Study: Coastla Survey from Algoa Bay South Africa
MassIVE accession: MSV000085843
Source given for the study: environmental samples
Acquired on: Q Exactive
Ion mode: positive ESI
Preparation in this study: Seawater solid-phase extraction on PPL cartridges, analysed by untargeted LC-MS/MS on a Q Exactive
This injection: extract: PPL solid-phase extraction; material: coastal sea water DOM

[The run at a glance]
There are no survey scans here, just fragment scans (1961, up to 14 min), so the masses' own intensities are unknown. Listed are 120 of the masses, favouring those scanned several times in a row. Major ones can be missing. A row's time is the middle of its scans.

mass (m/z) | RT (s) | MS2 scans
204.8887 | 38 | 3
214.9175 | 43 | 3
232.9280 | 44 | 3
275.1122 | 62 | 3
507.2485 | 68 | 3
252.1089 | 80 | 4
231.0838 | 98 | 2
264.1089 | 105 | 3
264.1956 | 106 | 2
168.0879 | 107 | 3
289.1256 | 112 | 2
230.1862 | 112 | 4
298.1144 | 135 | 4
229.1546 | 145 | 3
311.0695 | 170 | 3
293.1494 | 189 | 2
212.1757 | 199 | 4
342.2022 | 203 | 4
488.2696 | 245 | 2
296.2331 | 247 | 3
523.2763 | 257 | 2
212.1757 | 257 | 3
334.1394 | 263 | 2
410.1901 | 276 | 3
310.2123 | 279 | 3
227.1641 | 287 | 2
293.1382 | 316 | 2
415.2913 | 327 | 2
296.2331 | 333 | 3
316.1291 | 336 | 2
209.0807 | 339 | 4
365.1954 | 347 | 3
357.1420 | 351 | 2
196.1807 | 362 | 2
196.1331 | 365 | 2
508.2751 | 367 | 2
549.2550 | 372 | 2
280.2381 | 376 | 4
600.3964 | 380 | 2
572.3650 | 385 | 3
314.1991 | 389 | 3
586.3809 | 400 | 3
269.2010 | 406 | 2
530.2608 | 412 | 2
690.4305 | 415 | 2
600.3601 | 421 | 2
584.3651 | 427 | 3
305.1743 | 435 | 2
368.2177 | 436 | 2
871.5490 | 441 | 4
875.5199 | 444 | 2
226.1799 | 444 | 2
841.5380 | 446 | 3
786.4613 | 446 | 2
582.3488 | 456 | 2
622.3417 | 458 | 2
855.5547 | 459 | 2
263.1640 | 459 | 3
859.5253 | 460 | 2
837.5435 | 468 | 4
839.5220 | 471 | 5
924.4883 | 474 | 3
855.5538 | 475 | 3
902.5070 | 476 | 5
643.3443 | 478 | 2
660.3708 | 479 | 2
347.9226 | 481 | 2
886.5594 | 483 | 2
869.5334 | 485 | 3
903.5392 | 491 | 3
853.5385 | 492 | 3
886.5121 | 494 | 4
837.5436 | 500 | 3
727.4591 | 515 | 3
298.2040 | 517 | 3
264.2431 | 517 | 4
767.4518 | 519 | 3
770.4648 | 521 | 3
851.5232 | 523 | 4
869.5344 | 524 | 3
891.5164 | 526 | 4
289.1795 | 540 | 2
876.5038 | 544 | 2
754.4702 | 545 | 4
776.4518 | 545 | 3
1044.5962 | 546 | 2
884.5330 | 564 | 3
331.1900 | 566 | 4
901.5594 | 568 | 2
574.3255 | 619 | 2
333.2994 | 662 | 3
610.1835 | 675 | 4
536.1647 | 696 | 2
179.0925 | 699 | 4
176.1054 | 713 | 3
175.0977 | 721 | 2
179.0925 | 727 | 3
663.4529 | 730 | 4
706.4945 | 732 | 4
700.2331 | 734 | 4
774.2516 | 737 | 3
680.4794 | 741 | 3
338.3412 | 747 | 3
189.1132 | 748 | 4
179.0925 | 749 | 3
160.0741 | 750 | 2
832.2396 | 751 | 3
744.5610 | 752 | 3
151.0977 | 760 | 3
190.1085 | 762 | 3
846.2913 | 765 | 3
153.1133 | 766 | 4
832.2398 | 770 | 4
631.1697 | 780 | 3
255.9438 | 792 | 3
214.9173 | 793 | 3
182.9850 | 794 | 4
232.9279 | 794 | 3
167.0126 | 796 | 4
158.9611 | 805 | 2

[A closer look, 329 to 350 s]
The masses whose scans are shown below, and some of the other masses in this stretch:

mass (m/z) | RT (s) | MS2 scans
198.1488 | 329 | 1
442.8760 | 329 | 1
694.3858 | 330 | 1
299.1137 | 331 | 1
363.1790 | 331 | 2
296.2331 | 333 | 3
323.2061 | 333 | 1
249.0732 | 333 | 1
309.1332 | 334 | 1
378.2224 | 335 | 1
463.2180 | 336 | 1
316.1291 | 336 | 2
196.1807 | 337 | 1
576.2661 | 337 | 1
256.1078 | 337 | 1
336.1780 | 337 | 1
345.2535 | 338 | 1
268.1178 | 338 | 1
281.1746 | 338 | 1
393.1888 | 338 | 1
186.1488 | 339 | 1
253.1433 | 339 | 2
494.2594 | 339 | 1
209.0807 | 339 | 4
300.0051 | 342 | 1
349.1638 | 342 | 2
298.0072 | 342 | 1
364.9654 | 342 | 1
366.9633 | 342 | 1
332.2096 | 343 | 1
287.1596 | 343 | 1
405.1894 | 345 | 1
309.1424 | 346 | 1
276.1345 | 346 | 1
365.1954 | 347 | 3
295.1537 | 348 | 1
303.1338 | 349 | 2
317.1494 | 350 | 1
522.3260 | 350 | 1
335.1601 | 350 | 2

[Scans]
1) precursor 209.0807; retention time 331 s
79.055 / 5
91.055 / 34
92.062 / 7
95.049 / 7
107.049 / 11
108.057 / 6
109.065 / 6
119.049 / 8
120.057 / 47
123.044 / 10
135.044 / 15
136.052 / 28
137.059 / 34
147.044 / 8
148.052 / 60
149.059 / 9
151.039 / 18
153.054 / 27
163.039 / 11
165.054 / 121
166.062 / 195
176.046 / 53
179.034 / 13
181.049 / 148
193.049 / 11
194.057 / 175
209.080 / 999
The ion is C11H13O4+. Confidence 1.00.
Peak assignments: m/z 91.055 C7H7+; m/z 107.049 C7H7O+; m/z 119.049 C8H7O+ (loss of C3H6O3); m/z 120.057 C8H8O+•; m/z 123.044 C7H7O2+ (loss of C4H6O2); m/z 135.044 C8H7O2+ (loss of C3H6O2); m/z 136.052 C8H8O2+•; m/z 137.059 C8H9O2+ (loss of C3H4O2); m/z 147.044 C9H7O2+ (loss of C2H6O2); m/z 148.052 C9H8O2+•; m/z 149.059 C9H9O2+ (loss of C2H4O2); m/z 151.039 C8H7O3+ (loss of C3H6O); m/z 153.054 C8H9O3+ (loss of C3H4O); m/z 163.039 C9H7O3+ (loss of C2H6O); m/z 165.054 C9H9O3+ (loss of C2H4O); m/z 166.062 C9H10O3+•; m/z 176.046 C10H8O3+•; m/z 179.034 C9H7O4+ (loss of C2H6); m/z 181.049 C9H9O4+ (loss of C2H4); m/z 193.049 C10H9O4+ (loss of CH4); m/z 194.057 C10H10O4+•; m/z 209.080 precursor

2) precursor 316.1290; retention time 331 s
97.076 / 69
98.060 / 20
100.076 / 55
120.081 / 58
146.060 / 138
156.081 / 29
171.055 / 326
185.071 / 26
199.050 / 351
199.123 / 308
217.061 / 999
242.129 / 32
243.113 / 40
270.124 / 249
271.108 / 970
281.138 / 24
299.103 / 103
Ion C16H18N3O4+, likely [M+H]+ of C16H17N3O4; structure open. Confidence 0.82.
Peak assignments: m/z 97.076 C5H9N2+; m/z 100.076 C5H10NO+; m/z 120.081 C8H10N+; m/z 146.060 C9H8NO+; m/z 171.055 C10H7N2O+; m/z 199.050 C11H7N2O2+; m/z 199.123 C13H15N2+; m/z 217.061 C11H9N2O3+ (loss of C5H9NO); m/z 243.113 C14H15N2O2+ (loss of C2H3NO2); m/z 270.124 C15H16N3O2+ (loss of CH2O2); m/z 271.108 C15H15N2O3+ (loss of CH3NO); m/z 299.103 C16H15N2O4+ (loss of NH3)

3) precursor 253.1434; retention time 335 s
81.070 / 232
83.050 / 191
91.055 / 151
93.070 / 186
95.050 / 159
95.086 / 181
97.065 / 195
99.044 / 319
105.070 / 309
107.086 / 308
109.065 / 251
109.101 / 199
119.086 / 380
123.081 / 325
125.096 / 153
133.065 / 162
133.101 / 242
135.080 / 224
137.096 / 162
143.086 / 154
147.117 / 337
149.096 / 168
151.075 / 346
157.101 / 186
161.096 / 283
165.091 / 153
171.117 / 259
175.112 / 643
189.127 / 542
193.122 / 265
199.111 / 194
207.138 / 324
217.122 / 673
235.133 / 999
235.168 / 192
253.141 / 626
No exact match. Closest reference: artemisinin, CC1CCC2C(C)C(=O)OC3OC4(C)CCC1C32OO4 ([M+H-H2O]+ 265.1434), shifted by -12.0000 (-C). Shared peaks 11, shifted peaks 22. Ion formula C14H21O4+. The scaffold is a hypothesis.
Peak assignments: m/z 81.070 C6H9+; m/z 83.050 C5H7O+; m/z 91.055 C7H7+; m/z 93.070 C7H9+; m/z 95.050 C6H7O+; m/z 95.086 C7H11+; m/z 97.065 C6H9O+; m/z 105.070 C8H9+; m/z 107.086 C8H11+; m/z 109.065 C7H9O+; m/z 109.101 C8H13+; m/z 119.086 C9H11+; m/z 123.081 C8H11O+; m/z 133.065 C9H9O+; m/z 133.101 C10H13+; m/z 135.080 C9H11O+; m/z 137.096 C9H13O+; m/z 143.086 C11H11+; m/z 147.117 C11H15+; m/z 149.096 C10H13O+; m/z 151.075 C9H11O2+; m/z 161.096 C11H13O+ (loss of C3H8O3); m/z 165.091 C10H13O2+ (loss of C4H8O2); m/z 171.117 C13H15+; m/z 175.112 C12H15O+ (loss of C2H6O3); m/z 189.127 C13H17O+ (loss of CH2O2 + H2O); m/z 193.122 C12H17O2+ (loss of C2H4O2); m/z 207.138 C13H19O2+ (loss of CH2O2); m/z 217.122 C14H17O2+ (loss of 2 H2O); m/z 235.133 C14H19O3+ (loss of H2O); m/z 253.141 precursor

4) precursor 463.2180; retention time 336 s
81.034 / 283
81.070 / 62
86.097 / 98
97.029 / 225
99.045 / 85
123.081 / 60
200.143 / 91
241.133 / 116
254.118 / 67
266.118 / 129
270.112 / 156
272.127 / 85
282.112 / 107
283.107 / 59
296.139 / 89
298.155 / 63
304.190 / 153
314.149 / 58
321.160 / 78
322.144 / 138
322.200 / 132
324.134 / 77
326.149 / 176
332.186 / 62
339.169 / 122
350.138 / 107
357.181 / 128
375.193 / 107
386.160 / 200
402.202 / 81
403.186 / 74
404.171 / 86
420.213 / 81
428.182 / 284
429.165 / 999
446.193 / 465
Precursor loses NH3 to 446.193, H2O + NH3 to 428.182. Candidate ion formulas, none certain: C22H31N4O7+ 0.50. If C22H31N4O7+: peaks explained: 446.193 C22H28N3O7+, 428.182 C22H26N3O6+, 420.213 C21H30N3O6+, 404.171 C21H26NO7+, 403.186 C21H27N2O6+, 402.202 C21H28N3O5+, 375.193 C20H27N2O5+, 357.181 C20H25N2O4+, 332.186 C19H26NO4+, 322.144 C20H20NO3+, 321.160 C20H21N2O2+, 298.155 C17H20N3O2+, 266.118 C17H16NO2+, 254.118 C16H16NO2+, 200.143 C14H18N+, 123.081 C8H11O+, 99.045 C5H7O2+, 97.029 C5H5O2+, 86.097 C5H12N+, 81.070 C6H9+, 81.034 C5H5O+.

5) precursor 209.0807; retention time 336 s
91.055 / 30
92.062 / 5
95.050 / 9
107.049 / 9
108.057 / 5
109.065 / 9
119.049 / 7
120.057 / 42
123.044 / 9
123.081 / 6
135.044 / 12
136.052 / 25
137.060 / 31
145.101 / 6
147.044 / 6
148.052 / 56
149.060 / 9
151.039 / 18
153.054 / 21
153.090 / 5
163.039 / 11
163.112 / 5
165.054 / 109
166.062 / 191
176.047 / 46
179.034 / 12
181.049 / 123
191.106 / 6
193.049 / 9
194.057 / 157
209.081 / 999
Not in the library, but it fragments like 7,8-Dimethoxycoumarin (COc1ccc2ccc(=O)oc2c1OC) offset by +2.0157 = +H2. (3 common, 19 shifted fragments) Ion C11H13O4+, neutral C11H12O4. The scaffold is a hypothesis.
Peak assignments: m/z 91.055 C7H7+; m/z 95.050 C6H7O+; m/z 107.049 C7H7O+; m/z 109.065 C7H9O+; m/z 119.049 C8H7O+ (loss of C3H6O3); m/z 120.057 C8H8O+•; m/z 123.044 C7H7O2+ (loss of C4H6O2); m/z 135.044 C8H7O2+ (loss of C3H6O2); m/z 136.052 C8H8O2+•; m/z 137.060 C8H9O2+ (loss of C3H4O2); m/z 147.044 C9H7O2+ (loss of C2H6O2); m/z 148.052 C9H8O2+•; m/z 149.060 C9H9O2+ (loss of C2H4O2); m/z 151.039 C8H7O3+ (loss of C3H6O); m/z 153.090 C9H13O2+ (loss of C2O2); m/z 163.039 C9H7O3+ (loss of C2H6O); m/z 165.054 C9H9O3+ (loss of C2H4O); m/z 166.062 C9H10O3+•; m/z 176.047 C10H8O3+•; m/z 179.034 C9H7O4+ (loss of C2H6); m/z 193.049 C10H9O4+ (loss of CH4); m/z 194.057 C10H10O4+•; m/z 209.081 precursor

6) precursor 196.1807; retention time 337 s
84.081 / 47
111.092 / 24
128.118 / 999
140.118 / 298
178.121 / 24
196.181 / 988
[M+H]+ of C11H21N3, probably Pterogynidine, CC(C)=CCNC(=N)NCC=C(C)C. Confidence 0.71.
Peak assignments: m/z 84.081 C5H10N+ from *NCC=C(C)C; m/z 128.118 C6H14N3+ from *NC(=N)NCC=C(C)C; m/z 140.118 C7H14N3+ from *CNC(=N)NCC=C(C)C; m/z 196.181 precursor
Structure candidates for C11H21N3 [M+H]+, most likely first: Pterogynidine, CC(C)=CCNC(=N)NCC=C(C)C: 0.71; other: 0.29

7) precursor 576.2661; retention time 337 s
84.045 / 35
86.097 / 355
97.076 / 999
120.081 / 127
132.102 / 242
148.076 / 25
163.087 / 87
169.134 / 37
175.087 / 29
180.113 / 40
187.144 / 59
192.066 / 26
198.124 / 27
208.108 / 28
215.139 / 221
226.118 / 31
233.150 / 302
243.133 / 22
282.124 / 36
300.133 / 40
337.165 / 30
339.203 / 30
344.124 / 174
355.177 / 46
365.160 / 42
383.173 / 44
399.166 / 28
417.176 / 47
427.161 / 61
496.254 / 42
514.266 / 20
Fragments with one fitting formula: 132.102 C6H14NO2+, 120.081 C8H10N+, 97.076 C5H9N2+, 86.097 C5H12N+. Possible markers: 86.097 (leucine or isoleucine immonium). Candidate ion formulas, none certain: C27H38N5O9+ 0.09.

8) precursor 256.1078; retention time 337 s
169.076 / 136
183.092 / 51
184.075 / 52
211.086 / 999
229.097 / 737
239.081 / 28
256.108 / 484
Ion C14H14N3O2+, likely [M+H]+ of C14H13N3O2; structure open. Confidence 0.96.
Peak assignments: m/z 169.076 C11H9N2+ (loss of C3H5NO2); m/z 183.092 C12H11N2+ (loss of C2H3NO2); m/z 184.075 C12H10NO+ (loss of C2H4N2O); m/z 211.086 C13H11N2O+ (loss of CH3NO); m/z 229.097 C13H13N2O2+ (loss of HCN); m/z 256.108 precursor

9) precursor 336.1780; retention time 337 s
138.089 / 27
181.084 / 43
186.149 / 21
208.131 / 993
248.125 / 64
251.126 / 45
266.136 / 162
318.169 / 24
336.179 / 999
Ion C16H27NNaO5+, likely [M+Na]+ of C16H27NO5; structure open. Confidence 0.93.
Peak assignments: m/z 181.084 C8H14NaO3+; m/z 208.131 C10H19NNaO2+; m/z 248.125 C12H19NNaO3+ (loss of C4H8O2); m/z 251.126 C12H20NaO4+ (loss of C4H7NO); m/z 266.136 C12H21NNaO4+ (loss of C4H6O); m/z 336.179 precursor

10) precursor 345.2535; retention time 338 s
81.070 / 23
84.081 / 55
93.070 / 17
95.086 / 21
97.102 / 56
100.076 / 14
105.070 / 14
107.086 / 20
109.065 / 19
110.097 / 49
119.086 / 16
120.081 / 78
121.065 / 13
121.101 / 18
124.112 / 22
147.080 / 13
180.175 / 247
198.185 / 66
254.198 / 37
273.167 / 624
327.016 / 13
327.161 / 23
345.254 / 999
Fragments with one fitting formula: 120.081 C8H10N+, 110.097 C7H12N+, 97.102 C7H13+, 84.081 C5H10N+.

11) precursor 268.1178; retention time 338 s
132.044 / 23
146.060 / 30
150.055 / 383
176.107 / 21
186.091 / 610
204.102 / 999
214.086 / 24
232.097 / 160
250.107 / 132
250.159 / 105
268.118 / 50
Ion C13H18NO5+, likely [M+H]+ of C13H17NO5; structure open. Confidence 0.99.
Peak assignments: m/z 150.055 C8H8NO2+; m/z 186.091 C12H12NO+; m/z 204.102 C12H14NO2+ (loss of CH2O2 + H2O); m/z 232.097 C13H14NO3+ (loss of 2 H2O); m/z 250.107 C13H16NO4+ (loss of H2O); m/z 268.118 precursor

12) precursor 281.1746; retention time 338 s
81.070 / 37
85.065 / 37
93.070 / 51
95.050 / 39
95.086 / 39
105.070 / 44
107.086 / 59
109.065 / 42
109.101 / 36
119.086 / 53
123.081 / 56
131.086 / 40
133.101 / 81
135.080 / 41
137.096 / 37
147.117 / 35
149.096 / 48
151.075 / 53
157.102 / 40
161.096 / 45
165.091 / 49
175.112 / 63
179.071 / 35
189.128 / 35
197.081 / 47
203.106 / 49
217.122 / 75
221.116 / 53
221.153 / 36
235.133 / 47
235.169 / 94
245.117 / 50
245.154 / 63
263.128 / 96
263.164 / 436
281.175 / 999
Ion C16H25O4+, likely [M+H]+ of C16H24O4; structure open. Confidence 0.82.
Peak assignments: m/z 81.070 C6H9+; m/z 85.065 C5H9O+; m/z 93.070 C7H9+; m/z 95.050 C6H7O+; m/z 95.086 C7H11+; m/z 105.070 C8H9+; m/z 107.086 C8H11+; m/z 109.065 C7H9O+; m/z 109.101 C8H13+; m/z 119.086 C9H11+; m/z 123.081 C8H11O+; m/z 131.086 C10H11+; m/z 133.101 C10H13+; m/z 135.080 C9H11O+; m/z 137.096 C9H13O+; m/z 147.117 C11H15+; m/z 149.096 C10H13O+; m/z 151.075 C9H11O2+; m/z 161.096 C11H13O+; m/z 165.091 C10H13O2+; m/z 175.112 C12H15O+; m/z 179.071 C10H11O3+; m/z 189.128 C13H17O+ (loss of C3H8O3); m/z 197.081 C10H13O4+ (loss of C6H12); m/z 203.106 C13H15O2+; m/z 217.122 C14H17O2+; m/z 235.133 C14H19O3+ (loss of C2H6O); m/z 235.169 C15H23O2+ (loss of CH2O2); m/z 245.154 C16H21O2+ (loss of 2 H2O); m/z 263.164 C16H23O3+ (loss of H2O); m/z 281.175 precursor

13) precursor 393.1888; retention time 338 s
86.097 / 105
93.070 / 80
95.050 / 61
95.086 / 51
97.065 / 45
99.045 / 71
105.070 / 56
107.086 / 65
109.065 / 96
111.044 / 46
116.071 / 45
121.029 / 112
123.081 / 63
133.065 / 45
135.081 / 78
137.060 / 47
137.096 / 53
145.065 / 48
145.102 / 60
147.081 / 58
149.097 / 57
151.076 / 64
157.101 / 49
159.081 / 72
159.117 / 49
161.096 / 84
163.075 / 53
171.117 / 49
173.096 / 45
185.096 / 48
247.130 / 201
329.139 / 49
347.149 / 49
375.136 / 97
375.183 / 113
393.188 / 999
Precursor loses C2H6O to 347.149. Fragments with one fitting formula: 159.117 C12H15+, 149.097 C10H13O+, 145.102 C11H13+, 137.096 C9H13O+, 137.060 C8H9O2+, 135.081 C9H11O+, 123.081 C8H11O+, 116.071 C5H10NO2+, 111.044 C6H7O2+, 109.065 C7H9O+, 107.086 C8H11+, 105.070 C8H9+, 99.045 C5H7O2+, 97.065 C6H9O+, 95.086 C7H11+, 95.050 C6H7O+, 93.070 C7H9+, 86.097 C5H12N+. Possible markers: 86.097 (leucine or isoleucine immonium).

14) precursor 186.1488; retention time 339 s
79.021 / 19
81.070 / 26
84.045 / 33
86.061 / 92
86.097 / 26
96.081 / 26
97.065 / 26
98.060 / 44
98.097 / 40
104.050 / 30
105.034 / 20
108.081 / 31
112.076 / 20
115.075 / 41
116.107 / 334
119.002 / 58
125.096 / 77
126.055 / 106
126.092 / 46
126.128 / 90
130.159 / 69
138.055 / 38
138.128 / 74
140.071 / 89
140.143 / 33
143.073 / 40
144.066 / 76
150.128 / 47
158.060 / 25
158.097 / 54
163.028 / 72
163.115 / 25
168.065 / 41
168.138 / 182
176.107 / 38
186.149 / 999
The ion is C10H20NO2+. Confidence 1.00.
Peak assignments: m/z 81.070 C6H9+; m/z 84.045 C4H6NO+; m/z 86.061 C4H8NO+; m/z 86.097 C5H12N+; m/z 96.081 C6H10N+ (loss of C4H10O2); m/z 97.065 C6H9O+ (loss of C4H11NO); m/z 98.060 C5H8NO+ (loss of C5H12O); m/z 98.097 C6H12N+ (loss of C4H8O2); m/z 108.081 C7H10N+; m/z 112.076 C6H10NO+ (loss of C4H10O); m/z 115.075 C6H11O2+ (loss of C4H9N); m/z 116.107 C6H14NO+ (loss of C4H6O); m/z 125.096 C8H13O+ (loss of C2H7NO); m/z 126.092 C7H12NO+ (loss of C3H8O); m/z 126.128 C8H16N+ (loss of C2H4O2); m/z 130.159 C8H20N+ (loss of C2O2); m/z 138.128 C9H16N+ (loss of CH4O2); m/z 140.143 C9H18N+ (loss of CH2O2); m/z 150.128 C10H16N+ (loss of 2 H2O); m/z 168.138 C10H18NO+ (loss of H2O); m/z 186.149 precursor

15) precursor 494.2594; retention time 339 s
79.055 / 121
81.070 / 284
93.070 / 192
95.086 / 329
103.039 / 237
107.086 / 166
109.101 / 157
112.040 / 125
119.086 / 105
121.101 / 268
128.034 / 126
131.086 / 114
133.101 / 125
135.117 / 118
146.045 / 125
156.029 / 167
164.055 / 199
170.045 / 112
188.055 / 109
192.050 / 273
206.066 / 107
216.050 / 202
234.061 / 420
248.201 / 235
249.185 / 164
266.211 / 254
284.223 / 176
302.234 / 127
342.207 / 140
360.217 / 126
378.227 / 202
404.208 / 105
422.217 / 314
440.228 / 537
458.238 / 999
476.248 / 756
Best ion formula, uncertain: C22H40NO11+. Confidence 0.53.
Peak assignments: m/z 79.055 C6H7+; m/z 81.070 C6H9+; m/z 93.070 C7H9+; m/z 95.086 C7H11+; m/z 103.039 C4H7O3+; m/z 107.086 C8H11+; m/z 109.101 C8H13+; m/z 112.040 C5H6NO2+; m/z 119.086 C9H11+; m/z 121.101 C9H13+; m/z 128.034 C5H6NO3+; m/z 131.086 C10H11+; m/z 133.101 C10H13+; m/z 135.117 C10H15+; m/z 146.045 C5H8NO4+; m/z 156.029 C6H6NO4+; m/z 164.055 C5H10NO5+; m/z 170.045 C7H8NO4+; m/z 188.055 C7H10NO5+; m/z 192.050 C6H10NO6+; m/z 206.066 C7H12NO6+; m/z 216.050 C8H10NO6+; m/z 234.061 C8H12NO7+; m/z 248.201 C16H26NO+; m/z 249.185 C16H25O2+; m/z 266.211 C16H28NO2+; m/z 284.223 C16H30NO3+; m/z 302.234 C16H32NO4+; m/z 342.207 C21H28NO3+; m/z 360.217 C21H30NO4+; m/z 378.227 C21H32NO5+; m/z 404.208 C22H30NO6+; m/z 422.217 C22H32NO7+; m/z 440.228 C22H34NO8+ (loss of 3 H2O); m/z 458.238 C22H36NO9+ (loss of 2 H2O)

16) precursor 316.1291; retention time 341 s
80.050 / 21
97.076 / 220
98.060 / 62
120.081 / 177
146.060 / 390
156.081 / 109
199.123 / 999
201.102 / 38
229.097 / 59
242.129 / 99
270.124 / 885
Ion C16H18N3O4+, likely [M+H]+ of C16H17N3O4; structure open. Confidence 0.79.
Peak assignments: m/z 97.076 C5H9N2+; m/z 98.060 C5H8NO+; m/z 120.081 C8H10N+; m/z 146.060 C9H8NO+; m/z 156.081 C11H10N+; m/z 199.123 C13H15N2+; m/z 229.097 C13H13N2O2+ (loss of C3H5NO2); m/z 242.129 C14H16N3O+ (loss of C2H2O3); m/z 270.124 C15H16N3O2+ (loss of CH2O2)

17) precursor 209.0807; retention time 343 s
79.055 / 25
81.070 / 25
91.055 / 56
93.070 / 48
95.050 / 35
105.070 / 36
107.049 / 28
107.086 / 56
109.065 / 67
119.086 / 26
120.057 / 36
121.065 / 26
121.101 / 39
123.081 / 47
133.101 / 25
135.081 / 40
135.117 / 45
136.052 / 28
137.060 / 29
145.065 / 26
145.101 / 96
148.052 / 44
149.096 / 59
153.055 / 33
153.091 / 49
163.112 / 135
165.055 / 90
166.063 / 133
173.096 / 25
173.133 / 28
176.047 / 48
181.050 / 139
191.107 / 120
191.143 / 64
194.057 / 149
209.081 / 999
The ion is C11H13O4+. Confidence 1.00.
Peak assignments: m/z 79.055 C6H7+; m/z 81.070 C6H9+; m/z 91.055 C7H7+; m/z 93.070 C7H9+; m/z 95.050 C6H7O+; m/z 105.070 C8H9+; m/z 107.049 C7H7O+; m/z 107.086 C8H11+; m/z 109.065 C7H9O+; m/z 119.086 C9H11+ (loss of C2H2O4); m/z 120.057 C8H8O+•; m/z 121.065 C8H9O+ (loss of C3H4O3); m/z 121.101 C9H13+ (loss of C2O4); m/z 123.081 C8H11O+ (loss of C3H2O3); m/z 135.081 C9H11O+ (loss of C2H2O3); m/z 136.052 C8H8O2+•; m/z 137.060 C8H9O2+ (loss of C3H4O2); m/z 145.065 C10H9O+ (loss of CH2O2 + H2O); m/z 148.052 C9H8O2+•; m/z 153.055 C8H9O3+ (loss of C3H4O); m/z 153.091 C9H13O2+ (loss of C2O2); m/z 165.055 C9H9O3+ (loss of C2H4O); m/z 166.063 C9H10O3+•; m/z 176.047 C10H8O3+•; m/z 181.050 C9H9O4+ (loss of C2H4); m/z 194.057 C10H10O4+•; m/z 209.081 precursor

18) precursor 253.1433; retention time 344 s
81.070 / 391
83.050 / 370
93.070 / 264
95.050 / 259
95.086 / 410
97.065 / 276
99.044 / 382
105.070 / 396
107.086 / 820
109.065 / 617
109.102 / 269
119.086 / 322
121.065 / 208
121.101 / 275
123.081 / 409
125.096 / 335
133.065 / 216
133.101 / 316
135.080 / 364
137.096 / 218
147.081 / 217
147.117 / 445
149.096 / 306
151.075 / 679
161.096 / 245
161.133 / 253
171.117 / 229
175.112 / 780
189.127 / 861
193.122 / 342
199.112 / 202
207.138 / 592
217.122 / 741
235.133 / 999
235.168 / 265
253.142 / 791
Level 3: related to the [M+H-H2O]+ ion of artemisinin, CC1CCC2C(C)C(=O)OC3OC4(C)CCC1C32OO4, with -C (-12.0000 Da). (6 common, 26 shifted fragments) That gives C14H21O4+. Treat the relationship as a lead only.
Peak assignments: m/z 81.070 C6H9+; m/z 83.050 C5H7O+; m/z 93.070 C7H9+; m/z 95.050 C6H7O+; m/z 95.086 C7H11+; m/z 97.065 C6H9O+; m/z 105.070 C8H9+; m/z 107.086 C8H11+; m/z 109.065 C7H9O+; m/z 109.102 C8H13+; m/z 119.086 C9H11+; m/z 121.065 C8H9O+; m/z 121.101 C9H13+; m/z 123.081 C8H11O+; m/z 133.065 C9H9O+; m/z 133.101 C10H13+; m/z 135.080 C9H11O+; m/z 137.096 C9H13O+; m/z 147.081 C10H11O+; m/z 147.117 C11H15+; m/z 149.096 C10H13O+; m/z 151.075 C9H11O2+; m/z 161.096 C11H13O+ (loss of C3H8O3); m/z 161.133 C12H17+ (loss of C2H4O4); m/z 171.117 C13H15+; m/z 175.112 C12H15O+ (loss of C2H6O3); m/z 189.127 C13H17O+ (loss of CH2O2 + H2O); m/z 193.122 C12H17O2+ (loss of C2H4O2); m/z 207.138 C13H19O2+ (loss of CH2O2); m/z 217.122 C14H17O2+ (loss of 2 H2O); m/z 235.133 C14H19O3+ (loss of H2O); m/z 253.142 precursor

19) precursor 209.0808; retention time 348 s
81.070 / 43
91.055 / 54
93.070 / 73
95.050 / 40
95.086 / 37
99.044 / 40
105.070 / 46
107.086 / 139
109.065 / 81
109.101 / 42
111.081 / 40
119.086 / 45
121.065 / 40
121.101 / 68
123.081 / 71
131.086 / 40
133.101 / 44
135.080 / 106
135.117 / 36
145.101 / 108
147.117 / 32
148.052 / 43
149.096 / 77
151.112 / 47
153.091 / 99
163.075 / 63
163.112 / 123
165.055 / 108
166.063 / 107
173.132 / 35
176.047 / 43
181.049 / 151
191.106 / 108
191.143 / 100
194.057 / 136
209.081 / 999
The ion is C11H13O4+. Confidence 1.00.
Peak assignments: m/z 81.070 C6H9+; m/z 91.055 C7H7+; m/z 93.070 C7H9+; m/z 95.050 C6H7O+; m/z 95.086 C7H11+; m/z 99.044 C5H7O2+; m/z 105.070 C8H9+; m/z 107.086 C8H11+; m/z 109.065 C7H9O+; m/z 109.101 C8H13+ (loss of C3O4); m/z 111.081 C7H11O+ (loss of C4H2O3); m/z 119.086 C9H11+ (loss of C2H2O4); m/z 121.065 C8H9O+ (loss of C3H4O3); m/z 121.101 C9H13+ (loss of C2O4); m/z 123.081 C8H11O+ (loss of C3H2O3); m/z 131.086 C10H11+ (loss of CH2O4); m/z 135.080 C9H11O+ (loss of C2H2O3); m/z 148.052 C9H8O2+•; m/z 153.091 C9H13O2+ (loss of C2O2); m/z 163.075 C10H11O2+ (loss of CH2O2); m/z 165.055 C9H9O3+ (loss of C2H4O); m/z 166.063 C9H10O3+•; m/z 176.047 C10H8O3+•; m/z 181.049 C9H9O4+ (loss of C2H4); m/z 194.057 C10H10O4+•; m/z 209.081 precursor

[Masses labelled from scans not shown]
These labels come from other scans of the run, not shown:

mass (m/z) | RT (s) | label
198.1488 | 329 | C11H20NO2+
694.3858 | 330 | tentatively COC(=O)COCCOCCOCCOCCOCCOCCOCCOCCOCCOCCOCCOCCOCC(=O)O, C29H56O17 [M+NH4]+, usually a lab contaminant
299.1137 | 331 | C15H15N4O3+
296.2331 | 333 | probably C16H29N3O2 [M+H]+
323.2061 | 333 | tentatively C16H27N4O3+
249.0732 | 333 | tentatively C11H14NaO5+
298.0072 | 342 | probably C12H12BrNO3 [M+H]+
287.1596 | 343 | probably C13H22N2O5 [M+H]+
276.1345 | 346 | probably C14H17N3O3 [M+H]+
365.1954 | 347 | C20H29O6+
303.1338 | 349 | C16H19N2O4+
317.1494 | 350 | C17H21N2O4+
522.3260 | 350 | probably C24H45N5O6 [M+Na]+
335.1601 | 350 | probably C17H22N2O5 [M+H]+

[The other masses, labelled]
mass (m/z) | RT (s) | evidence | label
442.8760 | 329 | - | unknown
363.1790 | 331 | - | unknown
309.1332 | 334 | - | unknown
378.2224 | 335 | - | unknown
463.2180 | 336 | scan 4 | unknown
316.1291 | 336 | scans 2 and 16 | probably C16H17N3O4 [M+H]+
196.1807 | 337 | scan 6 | likely Pterogynidine, C11H21N3 [M+H]+
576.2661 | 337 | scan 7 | unknown
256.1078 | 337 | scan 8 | probably C14H13N3O2 [M+H]+
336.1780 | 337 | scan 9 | probably C16H27NO5 [M+Na]+
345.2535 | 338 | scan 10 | unknown
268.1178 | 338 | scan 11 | probably C13H17NO5 [M+H]+
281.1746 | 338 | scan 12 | probably C16H24O4 [M+H]+
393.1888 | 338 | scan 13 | unknown
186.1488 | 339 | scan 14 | C10H20NO2+
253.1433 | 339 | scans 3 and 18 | C14H21O4+
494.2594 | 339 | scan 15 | tentatively C22H40NO11+
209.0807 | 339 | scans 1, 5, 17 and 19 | C11H13O4+
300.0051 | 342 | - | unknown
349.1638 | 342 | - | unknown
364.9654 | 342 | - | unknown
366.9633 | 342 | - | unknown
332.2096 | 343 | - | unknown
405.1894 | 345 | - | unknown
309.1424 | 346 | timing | probably [M+Na]+ of the molecule that gives 287.1596 (C13H22N2O5)
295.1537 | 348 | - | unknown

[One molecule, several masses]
- At 343 s, 2 masses probably come from one molecule, C13H22N2O5: 287.1596 [M+H]+ and 309.1424 [M+Na]+.